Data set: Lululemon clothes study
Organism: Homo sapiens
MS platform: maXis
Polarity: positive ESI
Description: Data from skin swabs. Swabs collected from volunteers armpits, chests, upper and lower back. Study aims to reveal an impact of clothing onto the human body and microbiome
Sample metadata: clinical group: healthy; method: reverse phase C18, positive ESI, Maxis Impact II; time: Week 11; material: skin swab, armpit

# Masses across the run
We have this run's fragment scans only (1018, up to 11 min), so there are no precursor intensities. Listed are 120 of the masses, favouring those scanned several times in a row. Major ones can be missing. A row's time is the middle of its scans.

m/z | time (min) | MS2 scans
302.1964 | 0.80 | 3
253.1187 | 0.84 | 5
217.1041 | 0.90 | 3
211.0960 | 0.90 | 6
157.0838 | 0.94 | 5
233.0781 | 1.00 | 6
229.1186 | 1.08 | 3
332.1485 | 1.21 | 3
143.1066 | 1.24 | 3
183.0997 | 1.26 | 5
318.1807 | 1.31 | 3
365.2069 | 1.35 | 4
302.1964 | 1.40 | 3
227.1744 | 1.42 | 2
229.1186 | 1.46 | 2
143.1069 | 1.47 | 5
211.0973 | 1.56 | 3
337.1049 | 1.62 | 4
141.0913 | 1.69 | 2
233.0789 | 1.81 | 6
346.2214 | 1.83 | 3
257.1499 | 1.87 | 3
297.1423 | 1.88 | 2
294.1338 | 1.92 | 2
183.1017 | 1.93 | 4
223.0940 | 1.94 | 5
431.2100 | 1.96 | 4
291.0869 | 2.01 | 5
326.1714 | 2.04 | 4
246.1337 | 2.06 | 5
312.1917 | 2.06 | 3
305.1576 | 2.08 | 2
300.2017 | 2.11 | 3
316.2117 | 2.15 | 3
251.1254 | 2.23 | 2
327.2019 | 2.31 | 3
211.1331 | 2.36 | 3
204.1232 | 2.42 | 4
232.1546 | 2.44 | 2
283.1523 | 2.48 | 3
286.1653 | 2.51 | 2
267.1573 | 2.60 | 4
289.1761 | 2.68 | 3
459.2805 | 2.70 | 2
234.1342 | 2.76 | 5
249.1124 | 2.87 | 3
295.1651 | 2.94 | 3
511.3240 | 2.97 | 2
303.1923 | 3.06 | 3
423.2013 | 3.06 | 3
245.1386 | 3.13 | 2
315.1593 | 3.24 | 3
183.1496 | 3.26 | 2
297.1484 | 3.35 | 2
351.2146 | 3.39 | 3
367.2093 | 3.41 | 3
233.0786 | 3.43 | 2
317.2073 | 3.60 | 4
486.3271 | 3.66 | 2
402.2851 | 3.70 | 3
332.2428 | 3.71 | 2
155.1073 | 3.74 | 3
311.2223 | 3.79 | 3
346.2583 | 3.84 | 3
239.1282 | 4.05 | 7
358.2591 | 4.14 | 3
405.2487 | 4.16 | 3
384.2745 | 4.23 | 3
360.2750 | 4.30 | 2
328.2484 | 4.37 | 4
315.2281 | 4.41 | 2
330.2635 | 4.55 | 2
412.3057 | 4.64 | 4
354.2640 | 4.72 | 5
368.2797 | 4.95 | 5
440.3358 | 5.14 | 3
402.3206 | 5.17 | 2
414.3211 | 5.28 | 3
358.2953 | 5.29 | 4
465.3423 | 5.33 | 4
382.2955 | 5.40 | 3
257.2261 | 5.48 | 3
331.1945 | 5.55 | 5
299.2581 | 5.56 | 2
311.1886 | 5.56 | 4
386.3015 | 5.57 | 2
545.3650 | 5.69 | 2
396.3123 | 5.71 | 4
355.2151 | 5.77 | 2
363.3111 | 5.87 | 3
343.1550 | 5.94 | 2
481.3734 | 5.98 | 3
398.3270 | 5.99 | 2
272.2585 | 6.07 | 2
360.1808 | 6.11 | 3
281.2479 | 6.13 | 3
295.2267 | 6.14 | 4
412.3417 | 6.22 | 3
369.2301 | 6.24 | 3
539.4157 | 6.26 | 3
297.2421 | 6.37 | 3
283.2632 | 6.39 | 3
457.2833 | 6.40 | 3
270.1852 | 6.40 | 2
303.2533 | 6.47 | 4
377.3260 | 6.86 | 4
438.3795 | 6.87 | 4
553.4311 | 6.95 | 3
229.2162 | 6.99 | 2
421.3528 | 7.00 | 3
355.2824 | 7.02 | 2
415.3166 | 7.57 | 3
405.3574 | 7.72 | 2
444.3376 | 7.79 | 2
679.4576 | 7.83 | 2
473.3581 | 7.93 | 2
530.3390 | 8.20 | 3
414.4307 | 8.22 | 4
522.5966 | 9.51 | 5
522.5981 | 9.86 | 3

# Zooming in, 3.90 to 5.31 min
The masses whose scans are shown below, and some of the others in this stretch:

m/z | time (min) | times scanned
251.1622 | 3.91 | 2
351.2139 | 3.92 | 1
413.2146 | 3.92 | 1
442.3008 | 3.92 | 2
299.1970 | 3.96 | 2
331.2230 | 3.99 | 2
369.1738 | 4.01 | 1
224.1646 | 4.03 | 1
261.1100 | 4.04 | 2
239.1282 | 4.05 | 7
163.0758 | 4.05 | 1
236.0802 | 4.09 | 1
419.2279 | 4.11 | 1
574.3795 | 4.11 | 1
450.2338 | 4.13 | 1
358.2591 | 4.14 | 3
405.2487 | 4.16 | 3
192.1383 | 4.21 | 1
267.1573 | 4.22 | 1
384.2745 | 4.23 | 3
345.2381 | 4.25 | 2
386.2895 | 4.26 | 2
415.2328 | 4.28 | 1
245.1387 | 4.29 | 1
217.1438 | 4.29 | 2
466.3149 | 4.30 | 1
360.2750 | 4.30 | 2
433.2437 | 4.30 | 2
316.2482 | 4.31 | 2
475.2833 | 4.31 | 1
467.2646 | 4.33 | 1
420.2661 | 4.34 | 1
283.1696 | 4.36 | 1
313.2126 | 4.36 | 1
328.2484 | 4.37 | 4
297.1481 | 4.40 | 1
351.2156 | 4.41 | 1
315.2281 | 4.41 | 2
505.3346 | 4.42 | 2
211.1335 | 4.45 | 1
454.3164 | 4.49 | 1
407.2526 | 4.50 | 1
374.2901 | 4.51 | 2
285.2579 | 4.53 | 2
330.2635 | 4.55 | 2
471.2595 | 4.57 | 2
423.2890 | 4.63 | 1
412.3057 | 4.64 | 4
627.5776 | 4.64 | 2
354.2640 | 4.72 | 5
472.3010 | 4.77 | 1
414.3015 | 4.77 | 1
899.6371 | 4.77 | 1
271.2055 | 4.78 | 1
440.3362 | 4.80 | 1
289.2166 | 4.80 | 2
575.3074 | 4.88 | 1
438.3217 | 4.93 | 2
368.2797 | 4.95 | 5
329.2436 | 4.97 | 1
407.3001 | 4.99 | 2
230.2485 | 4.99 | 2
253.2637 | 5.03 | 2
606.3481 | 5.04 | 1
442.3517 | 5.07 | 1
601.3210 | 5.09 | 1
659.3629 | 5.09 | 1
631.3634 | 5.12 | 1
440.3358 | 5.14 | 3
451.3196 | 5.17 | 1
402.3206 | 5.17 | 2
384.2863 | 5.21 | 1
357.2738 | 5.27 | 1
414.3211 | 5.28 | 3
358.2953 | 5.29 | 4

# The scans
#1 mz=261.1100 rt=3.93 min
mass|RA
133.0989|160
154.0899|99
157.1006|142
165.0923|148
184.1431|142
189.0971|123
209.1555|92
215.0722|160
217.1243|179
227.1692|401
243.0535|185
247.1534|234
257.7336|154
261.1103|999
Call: Best ion formula, uncertain: C13H18NaO4+. This ion alone may not settle the call.

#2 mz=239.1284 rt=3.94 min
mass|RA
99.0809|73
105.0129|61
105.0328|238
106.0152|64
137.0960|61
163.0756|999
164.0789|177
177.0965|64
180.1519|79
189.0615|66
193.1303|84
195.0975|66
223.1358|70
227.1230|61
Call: Best ion formula, uncertain: C13H19O4+.
Annotated peaks:
  99.0809: C6H11O+
  105.0328: C7H5O+
  137.0960: C9H13O+
  163.0756: C10H11O2+ (loss of C3H8O2)

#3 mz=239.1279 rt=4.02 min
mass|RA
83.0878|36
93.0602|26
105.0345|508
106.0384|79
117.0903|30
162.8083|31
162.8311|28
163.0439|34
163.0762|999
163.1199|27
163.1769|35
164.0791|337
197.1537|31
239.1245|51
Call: Ion C13H19O4+, likely [M+H]+ of C13H18O4; structure open. A better scan would help confirm this.
Annotated peaks:
  105.0345: C7H5O+
  163.0762: C10H11O2+ (loss of C3H8O2)
Structure candidates for C13H18O4 [M+H]+, most likely first:
  1-(2-hydroxypropoxy)propan-2-yl benzoate, CC(O)COCC(C)OC(=O)c1ccccc1: 0.17
  1-(1-hydroxypropan-2-yloxy)propan-2-yl benzoate, CC(CO)OCC(C)OC(=O)c1ccccc1: 0.08
  2-(2-hydroxypropoxy)propyl benzoate, CC(O)COC(C)COC(=O)c1ccccc1: 0.08
  3-(3-hydroxypropoxy)propyl benzoate, O=C(OCCCOCCCO)c1ccccc1: 0.05
  2-(1-hydroxypropan-2-yloxy)propyl benzoate, CC(CO)OC(C)COC(=O)c1ccccc1: 0.04
  something else: 0.58

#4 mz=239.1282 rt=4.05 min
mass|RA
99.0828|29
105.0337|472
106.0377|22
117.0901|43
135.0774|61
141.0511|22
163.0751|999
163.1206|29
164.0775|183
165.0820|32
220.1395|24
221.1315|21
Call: Ion C13H19O4+, likely [M+H]+ of C13H18O4; structure open. A better scan would help confirm this.
Annotated peaks:
  105.0337: C7H5O+
  117.0901: C6H13O2+
  163.0751: C10H11O2+ (loss of C3H8O2)
Structure candidates for C13H18O4 [M+H]+, most likely first:
  1-(2-hydroxypropoxy)propan-2-yl benzoate, CC(O)COCC(C)OC(=O)c1ccccc1: 0.17
  1-(1-hydroxypropan-2-yloxy)propan-2-yl benzoate, CC(CO)OCC(C)OC(=O)c1ccccc1: 0.08
  2-(2-hydroxypropoxy)propyl benzoate, CC(O)COC(C)COC(=O)c1ccccc1: 0.08
  3-(3-hydroxypropoxy)propyl benzoate, O=C(OCCCOCCCO)c1ccccc1: 0.05
  2-(1-hydroxypropan-2-yloxy)propyl benzoate, CC(CO)OC(C)COC(=O)c1ccccc1: 0.04
  something else: 0.58

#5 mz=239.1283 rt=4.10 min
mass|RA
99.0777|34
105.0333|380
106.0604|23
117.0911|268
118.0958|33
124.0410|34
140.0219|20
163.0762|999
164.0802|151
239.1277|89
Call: Ion C13H19O4+, likely [M+H]+ of C13H18O4; structure open.
Annotated peaks:
  105.0333: C7H5O+
  117.0911: C6H13O2+
  163.0762: C10H11O2+ (loss of C3H8O2)
  239.1277: C13H19O4+ precursor

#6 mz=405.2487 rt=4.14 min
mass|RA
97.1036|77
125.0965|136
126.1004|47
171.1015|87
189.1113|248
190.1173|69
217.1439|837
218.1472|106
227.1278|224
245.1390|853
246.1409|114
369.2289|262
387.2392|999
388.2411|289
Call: Best ion formula, uncertain: C20H37O8+.
Annotated peaks:
  125.0965: C8H13O+
  171.1015: C9H15O3+
  189.1113: C9H17O4+
  217.1439: C11H21O4+
  227.1278: C12H19O4+
  245.1390: C12H21O5+
  369.2289: C20H33O6+ (loss of 2 H2O)
  387.2392: C20H35O7+ (loss of H2O)

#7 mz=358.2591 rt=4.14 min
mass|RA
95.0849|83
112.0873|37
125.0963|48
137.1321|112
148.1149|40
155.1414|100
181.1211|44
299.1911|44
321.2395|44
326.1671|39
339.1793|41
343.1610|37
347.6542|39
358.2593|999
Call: Best ion formula, uncertain: C19H36NO5+. A better scan would help confirm this.

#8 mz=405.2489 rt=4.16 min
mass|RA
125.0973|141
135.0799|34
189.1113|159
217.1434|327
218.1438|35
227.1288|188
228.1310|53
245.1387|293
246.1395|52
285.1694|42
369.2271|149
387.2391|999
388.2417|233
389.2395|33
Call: Best ion formula, uncertain: C20H37O8+.
Annotated peaks:
  125.0973: C8H13O+
  189.1113: C9H17O4+
  217.1434: C11H21O4+
  227.1288: C12H19O4+
  245.1387: C12H21O5+
  285.1694: C15H25O5+
  369.2271: C20H33O6+ (loss of 2 H2O)
  387.2391: C20H35O7+ (loss of H2O)

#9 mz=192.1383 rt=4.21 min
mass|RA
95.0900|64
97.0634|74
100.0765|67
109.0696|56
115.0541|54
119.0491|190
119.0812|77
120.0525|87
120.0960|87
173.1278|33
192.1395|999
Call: Tentatively DEET, CCN(CC)C(=O)c1cccc(C)c1 (C12H17NO, [M+H]+).

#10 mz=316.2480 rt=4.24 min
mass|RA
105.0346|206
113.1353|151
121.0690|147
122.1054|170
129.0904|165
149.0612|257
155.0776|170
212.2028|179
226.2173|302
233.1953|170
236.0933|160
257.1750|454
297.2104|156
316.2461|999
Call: Best ion formula, uncertain: C17H34NO4+.

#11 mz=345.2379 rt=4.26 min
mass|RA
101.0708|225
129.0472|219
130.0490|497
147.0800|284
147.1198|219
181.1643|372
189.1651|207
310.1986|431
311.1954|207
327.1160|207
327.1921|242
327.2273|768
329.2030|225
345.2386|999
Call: The ion is C17H33N2O5+. A better scan would help confirm this.

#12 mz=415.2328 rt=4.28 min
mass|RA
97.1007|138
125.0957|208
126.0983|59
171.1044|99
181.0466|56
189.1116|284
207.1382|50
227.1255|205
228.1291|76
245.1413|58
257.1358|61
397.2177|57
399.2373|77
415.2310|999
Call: Best ion formula, uncertain: C21H35O8+.
Annotated peaks:
  97.1007: C7H13+
  125.0957: C8H13O+
  189.1116: C9H17O4+
  207.1382: C13H19O2+
  227.1255: C12H19O4+
  245.1413: C12H21O5+
  257.1358: C13H21O5+
  397.2177: C21H33O7+ (loss of H2O)
  415.2310: C21H35O8+ precursor

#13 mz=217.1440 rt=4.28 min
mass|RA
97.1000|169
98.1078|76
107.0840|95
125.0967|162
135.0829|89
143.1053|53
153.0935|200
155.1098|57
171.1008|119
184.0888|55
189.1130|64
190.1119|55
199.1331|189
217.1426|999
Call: Ion C11H21O4+, likely [M+H]+ of C11H20O4; structure open.
Annotated peaks:
  97.1000: C7H13+
  107.0840: C8H11+
  125.0967: C8H13O+ (loss of C3H8O3)
  143.1053: C8H15O2+ (loss of C3H6O2)
  171.1008: C9H15O3+ (loss of C2H6O)
  189.1130: C9H17O4+ (loss of C2H4)
  199.1331: C11H19O3+ (loss of H2O)
  217.1426: C11H21O4+ precursor
Structure candidates for C11H20O4 [M+H]+, most likely first:
  azelaic acid monoethyl ester, CCOC(=O)CCCCCCCC(=O)O: 0.44
  something else: 0.56

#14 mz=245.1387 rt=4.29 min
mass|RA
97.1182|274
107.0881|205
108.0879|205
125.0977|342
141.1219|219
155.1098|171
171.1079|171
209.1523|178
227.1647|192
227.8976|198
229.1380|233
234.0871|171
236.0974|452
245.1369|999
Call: The ion is C12H21O5+. May be an in-source fragment. Much of the strong signal is not assigned to this ion.

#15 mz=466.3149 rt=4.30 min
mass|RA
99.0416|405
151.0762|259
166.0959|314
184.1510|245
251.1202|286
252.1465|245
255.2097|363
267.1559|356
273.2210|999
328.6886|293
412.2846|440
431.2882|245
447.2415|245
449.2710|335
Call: The ion is C26H44NO6+. A better scan would help confirm this.

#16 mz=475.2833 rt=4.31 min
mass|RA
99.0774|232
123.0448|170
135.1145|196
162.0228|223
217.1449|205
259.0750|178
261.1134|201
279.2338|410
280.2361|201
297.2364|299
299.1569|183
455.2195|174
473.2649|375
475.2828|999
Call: Ion C23H43N2O6S+, likely [M+H]+ of C23H42N2O6S; structure open. A better scan would help confirm this.
Annotated peaks:
  123.0448: C7H7O2+
  135.1145: C5H15N2O2+
  162.0228: C5H8NO3S+
  217.1449: C11H21O4+
  279.2338: C18H31O2+
  297.2364: C17H33N2S+
  299.1569: C14H23N2O5+
  475.2828: C23H43N2O6S+ precursor

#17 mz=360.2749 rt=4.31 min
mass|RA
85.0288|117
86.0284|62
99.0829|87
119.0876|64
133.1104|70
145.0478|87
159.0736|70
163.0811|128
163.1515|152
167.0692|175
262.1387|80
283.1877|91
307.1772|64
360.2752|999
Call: Best ion formula, uncertain: C19H38NO5+. A better scan would help confirm this.

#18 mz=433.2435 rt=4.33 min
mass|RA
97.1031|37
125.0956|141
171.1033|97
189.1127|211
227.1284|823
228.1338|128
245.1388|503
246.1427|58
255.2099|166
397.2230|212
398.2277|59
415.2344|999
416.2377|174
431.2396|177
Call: Best ion formula, uncertain: C21H37O9+.
Annotated peaks:
  125.0956: C8H13O+
  171.1033: C9H15O3+
  189.1127: C9H17O4+
  227.1284: C12H19O4+
  245.1388: C12H21O5+
  255.2099: C19H27+
  397.2230: C21H33O7+ (loss of 2 H2O)
  415.2344: C21H35O8+ (loss of H2O)

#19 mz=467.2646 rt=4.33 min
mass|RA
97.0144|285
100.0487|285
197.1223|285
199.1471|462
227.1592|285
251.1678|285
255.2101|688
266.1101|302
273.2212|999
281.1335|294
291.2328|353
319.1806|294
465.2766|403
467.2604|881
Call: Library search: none. No formula scored well. Losses from the precursor: C6H8O6 to 291.2328. Low-mass fragments fit 100.0487 C3H6N3O+.

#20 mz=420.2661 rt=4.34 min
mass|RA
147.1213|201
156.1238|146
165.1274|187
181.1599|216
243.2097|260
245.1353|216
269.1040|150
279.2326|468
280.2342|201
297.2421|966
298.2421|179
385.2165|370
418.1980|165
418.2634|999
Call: Ion C21H40NO5S+, likely [M+H]+ of C21H39NO5S; structure open. What was isolated is the M+2 isotope of that ion.

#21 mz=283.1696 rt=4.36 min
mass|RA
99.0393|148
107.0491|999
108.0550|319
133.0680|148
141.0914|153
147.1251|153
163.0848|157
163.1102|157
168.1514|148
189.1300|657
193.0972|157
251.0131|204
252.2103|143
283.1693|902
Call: Best ion formula, uncertain: C19H23O2+. Much of the strong signal is not assigned to this ion.

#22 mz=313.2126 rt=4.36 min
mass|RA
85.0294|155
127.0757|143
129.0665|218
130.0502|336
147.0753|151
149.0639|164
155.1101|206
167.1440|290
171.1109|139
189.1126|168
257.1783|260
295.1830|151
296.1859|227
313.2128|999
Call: Best ion formula, uncertain: C16H29N2O4+.
Annotated peaks:
  85.0294: C4H5O2+
  127.0757: C7H11O2+
  129.0665: C5H9N2O2+
  130.0502: C5H8NO3+
  147.0753: C5H11N2O3+
  167.1440: C11H19O+
  171.1109: C8H15N2O2+
  189.1126: C9H17O4+
  296.1859: C16H26NO4+ (loss of NH3)
  313.2128: C16H29N2O4+ precursor

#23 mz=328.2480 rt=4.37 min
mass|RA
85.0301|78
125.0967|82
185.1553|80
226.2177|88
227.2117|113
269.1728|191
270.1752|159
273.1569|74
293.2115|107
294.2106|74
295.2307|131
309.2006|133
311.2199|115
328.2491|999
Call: The ion is C18H34NO4+. A better scan would help confirm this.

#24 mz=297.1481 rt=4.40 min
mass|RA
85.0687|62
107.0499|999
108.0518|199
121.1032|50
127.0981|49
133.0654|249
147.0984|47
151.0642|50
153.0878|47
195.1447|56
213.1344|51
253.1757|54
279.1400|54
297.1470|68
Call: Ion C19H21O3+, likely [M+H]+ of C19H20O3; structure open.
Annotated peaks:
  107.0499: C7H7O+
  133.0654: C9H9O+
  279.1400: C19H19O2+ (loss of H2O)
  297.1470: C19H21O3+ precursor
Structure candidates for C19H20O3 [M+H]+, most likely first:
  Platyphyllenone, O=C(C=CCCc1ccc(O)cc1)CCc1ccc(O)cc1: 0.20
  something else: 0.80

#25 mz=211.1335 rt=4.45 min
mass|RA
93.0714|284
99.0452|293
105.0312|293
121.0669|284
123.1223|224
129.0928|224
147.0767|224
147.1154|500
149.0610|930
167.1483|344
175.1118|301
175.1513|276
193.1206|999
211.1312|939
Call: The ion is C12H19O3+.
Annotated peaks:
  93.0714: C7H9+
  99.0452: C5H7O2+
  129.0928: C7H13O2+ (loss of C5H6O)
  147.1154: C11H15+ (loss of CH2O2 + H2O)
  149.0610: C9H9O2+
  175.1118: C12H15O+ (loss of 2 H2O)
  193.1206: C12H17O2+ (loss of H2O)
  211.1312: C12H19O3+ precursor

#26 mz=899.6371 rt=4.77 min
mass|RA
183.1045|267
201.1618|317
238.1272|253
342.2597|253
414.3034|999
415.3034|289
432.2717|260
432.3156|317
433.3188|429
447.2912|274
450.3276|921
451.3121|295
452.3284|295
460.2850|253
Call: The ion is C52H87N2O10+. A better scan would help confirm this.
Annotated peaks:
  238.1272: C9H20NO6+
  452.3284: C33H42N+
  460.2850: C30H38NO3+

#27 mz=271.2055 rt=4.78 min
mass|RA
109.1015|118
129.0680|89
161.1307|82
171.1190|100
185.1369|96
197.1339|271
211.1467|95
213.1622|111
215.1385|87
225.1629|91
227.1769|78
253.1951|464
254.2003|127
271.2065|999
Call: The ion is C19H27O+.
Annotated peaks:
  109.1015: C8H13+
  161.1307: C12H17+
  197.1339: C15H17+ (loss of C4H10O)
  211.1467: C16H19+ (loss of C3H8O)
  213.1622: C16H21+ (loss of C3H6O)
  225.1629: C17H21+ (loss of C2H6O)
  227.1769: C17H23+ (loss of C2H4O)
  253.1951: C19H25+ (loss of H2O)
  271.2065: C19H27O+ precursor

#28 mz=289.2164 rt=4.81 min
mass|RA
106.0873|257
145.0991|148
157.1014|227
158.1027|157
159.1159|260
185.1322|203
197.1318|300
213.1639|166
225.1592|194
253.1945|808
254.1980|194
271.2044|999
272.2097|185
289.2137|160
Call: The ion is C19H29O2+.
Annotated peaks:
  157.1014: C12H13+
  159.1159: C12H15+
  185.1322: C14H17+
  213.1639: C16H21+ (loss of C3H8O2)
  253.1945: C19H25+ (loss of 2 H2O)
  271.2044: C19H27O+ (loss of H2O)
  289.2137: C19H29O2+ precursor
Structure candidates for C19H28O2 [M+H]+, most likely first:
  Trestolone, CC1CC2=CC(=O)CCC2C2CCC3(C)C(O)CCC3C12: 0.07
  Dehydroepiandrosterone, CC12CCC3C(CC=C4CC(O)CCC43C)C1CCC2=O: 0.06
  Normethandrone, CC1(O)CCC2C3CCC4=CC(=O)CCC4C3CCC21C: 0.05
  CC12CCC3C(CC=C4CCC(O)CC43C)C1CCC2=O: 0.05
  CC12CCC3C(=CCC4CC(O)CCC43C)C1CCC2=O: 0.04
  something else: 0.73

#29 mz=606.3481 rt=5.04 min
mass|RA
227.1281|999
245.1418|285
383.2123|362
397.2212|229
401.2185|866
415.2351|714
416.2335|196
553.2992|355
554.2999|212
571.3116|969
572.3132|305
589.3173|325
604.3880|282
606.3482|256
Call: The ion is C29H52NO12+. Class: Glycerolipids.
Annotated peaks:
  227.1281: C12H19O4+
  397.2212: C21H33O7+
  401.2185: C20H33O8+
  415.2351: C21H35O8+
  553.2992: C29H45O10+ (loss of 2 H2O + NH3)
  554.2999: C28H44NO10+
  571.3116: C29H47O11+ (loss of H2O + NH3)
  589.3173: C29H49O12+ (loss of NH3)
  606.3482: C29H52NO12+ precursor

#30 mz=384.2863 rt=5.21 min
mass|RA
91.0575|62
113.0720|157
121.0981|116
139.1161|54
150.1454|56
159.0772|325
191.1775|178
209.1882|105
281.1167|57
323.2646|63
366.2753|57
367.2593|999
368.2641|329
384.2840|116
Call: Level 3: C20H37N3O4 | [M+H]+ | FA 14:1 amide of citrulline or isomer.
Annotated peaks:
  113.0720: C5H9N2O+
  121.0981: C4H13N2O2+
  159.0772: C6H11N2O3+
  367.2593: C20H35N2O4+ (loss of NH3)
  384.2840: C20H38N3O4+ precursor

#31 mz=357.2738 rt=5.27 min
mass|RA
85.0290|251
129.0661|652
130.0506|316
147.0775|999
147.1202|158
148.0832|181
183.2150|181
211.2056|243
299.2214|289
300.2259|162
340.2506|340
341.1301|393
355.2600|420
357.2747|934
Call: Best ion formula, uncertain: C19H37N2O4+.
Annotated peaks:
  85.0290: C4H5O2+
  129.0661: C5H9N2O2+
  130.0506: C5H8NO3+
  147.0775: C5H11N2O3+
  211.2056: C14H27O+
  299.2214: C17H31O4+ (loss of C2H6N2)
  340.2506: C19H34NO4+ (loss of NH3)
  357.2747: C19H37N2O4+ precursor

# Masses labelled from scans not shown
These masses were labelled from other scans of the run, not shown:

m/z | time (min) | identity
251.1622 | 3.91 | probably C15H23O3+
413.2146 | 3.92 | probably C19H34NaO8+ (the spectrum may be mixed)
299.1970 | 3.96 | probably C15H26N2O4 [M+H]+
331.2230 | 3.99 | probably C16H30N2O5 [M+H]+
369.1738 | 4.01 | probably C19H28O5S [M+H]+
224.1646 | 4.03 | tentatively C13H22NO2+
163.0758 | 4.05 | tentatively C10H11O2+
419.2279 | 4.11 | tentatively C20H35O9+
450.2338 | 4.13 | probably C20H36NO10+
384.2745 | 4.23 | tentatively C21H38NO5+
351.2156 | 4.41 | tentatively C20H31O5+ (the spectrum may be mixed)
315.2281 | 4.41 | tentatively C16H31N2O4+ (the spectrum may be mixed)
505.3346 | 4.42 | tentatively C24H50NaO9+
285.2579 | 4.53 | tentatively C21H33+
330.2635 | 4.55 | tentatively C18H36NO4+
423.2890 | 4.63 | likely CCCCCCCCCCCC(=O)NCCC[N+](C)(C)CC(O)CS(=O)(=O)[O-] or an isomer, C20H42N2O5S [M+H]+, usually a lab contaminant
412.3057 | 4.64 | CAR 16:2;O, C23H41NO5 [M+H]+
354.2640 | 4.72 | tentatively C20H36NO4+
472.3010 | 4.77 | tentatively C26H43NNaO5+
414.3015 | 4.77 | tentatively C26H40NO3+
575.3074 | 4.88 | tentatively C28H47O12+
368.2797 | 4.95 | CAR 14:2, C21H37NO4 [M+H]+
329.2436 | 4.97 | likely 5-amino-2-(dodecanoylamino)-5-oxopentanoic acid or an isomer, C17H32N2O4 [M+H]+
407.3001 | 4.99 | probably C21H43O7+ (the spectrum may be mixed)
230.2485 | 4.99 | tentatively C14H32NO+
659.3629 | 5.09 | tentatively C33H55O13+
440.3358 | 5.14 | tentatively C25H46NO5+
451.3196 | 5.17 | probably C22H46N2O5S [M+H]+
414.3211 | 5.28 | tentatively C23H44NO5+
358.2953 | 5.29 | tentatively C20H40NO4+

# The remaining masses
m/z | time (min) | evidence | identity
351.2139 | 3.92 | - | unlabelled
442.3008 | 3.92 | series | likely an ethoxylated polymer, one of a series with steps of C2H4O
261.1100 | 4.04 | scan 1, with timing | probably [M+Na]+ of the molecule that gives 239.1282 (C13H18O4)
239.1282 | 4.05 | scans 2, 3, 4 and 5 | probably C13H18O4 [M+H]+
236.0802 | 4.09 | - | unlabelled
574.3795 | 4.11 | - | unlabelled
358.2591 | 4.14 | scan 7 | tentatively C19H36NO5+
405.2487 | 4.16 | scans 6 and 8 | tentatively C20H37O8+
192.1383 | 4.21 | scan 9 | tentatively DEET, C12H17NO [M+H]+
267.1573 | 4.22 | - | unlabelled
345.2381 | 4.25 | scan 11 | probably C17H33N2O5+
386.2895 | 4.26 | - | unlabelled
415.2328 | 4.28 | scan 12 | tentatively C21H35O8+
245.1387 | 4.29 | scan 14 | probably C12H21O5+ (the spectrum may be mixed)
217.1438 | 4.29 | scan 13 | probably C11H20O4 [M+H]+
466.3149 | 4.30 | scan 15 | probably C26H44NO6+
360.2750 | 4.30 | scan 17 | tentatively C19H38NO5+
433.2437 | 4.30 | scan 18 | tentatively C21H37O9+
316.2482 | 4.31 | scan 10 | tentatively C17H34NO4+
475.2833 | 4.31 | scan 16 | probably C23H42N2O6S [M+H]+
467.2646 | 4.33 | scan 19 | unlabelled
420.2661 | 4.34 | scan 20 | perhaps an isotope peak of C21H40NO5S+
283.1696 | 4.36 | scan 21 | tentatively C19H23O2+ (the spectrum may be mixed)
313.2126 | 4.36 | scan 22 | tentatively C16H29N2O4+
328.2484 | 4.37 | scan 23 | probably C18H34NO4+
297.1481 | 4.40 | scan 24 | probably C19H20O3 [M+H]+
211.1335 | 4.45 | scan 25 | C12H19O3+
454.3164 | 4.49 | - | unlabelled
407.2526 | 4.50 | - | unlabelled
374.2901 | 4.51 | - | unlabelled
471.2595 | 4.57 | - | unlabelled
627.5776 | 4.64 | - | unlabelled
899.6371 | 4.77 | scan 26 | probably C52H87N2O10+
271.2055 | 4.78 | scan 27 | C19H27O+
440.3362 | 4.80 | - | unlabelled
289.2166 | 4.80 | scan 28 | C19H29O2+
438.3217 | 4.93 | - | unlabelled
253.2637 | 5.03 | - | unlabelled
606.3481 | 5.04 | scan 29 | C29H52NO12+
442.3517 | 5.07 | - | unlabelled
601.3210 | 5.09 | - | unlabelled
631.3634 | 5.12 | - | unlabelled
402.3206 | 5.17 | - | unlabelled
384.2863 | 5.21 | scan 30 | tentatively FA 14:1 amide of citrulline or an isomer, C20H37N3O4 [M+H]+
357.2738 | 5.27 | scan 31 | tentatively C19H37N2O4+

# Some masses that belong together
- At 4.05 min, 2 masses probably come from one molecule, C13H18O4: 239.1282 [M+H]+ and 261.1100 [M+Na]+.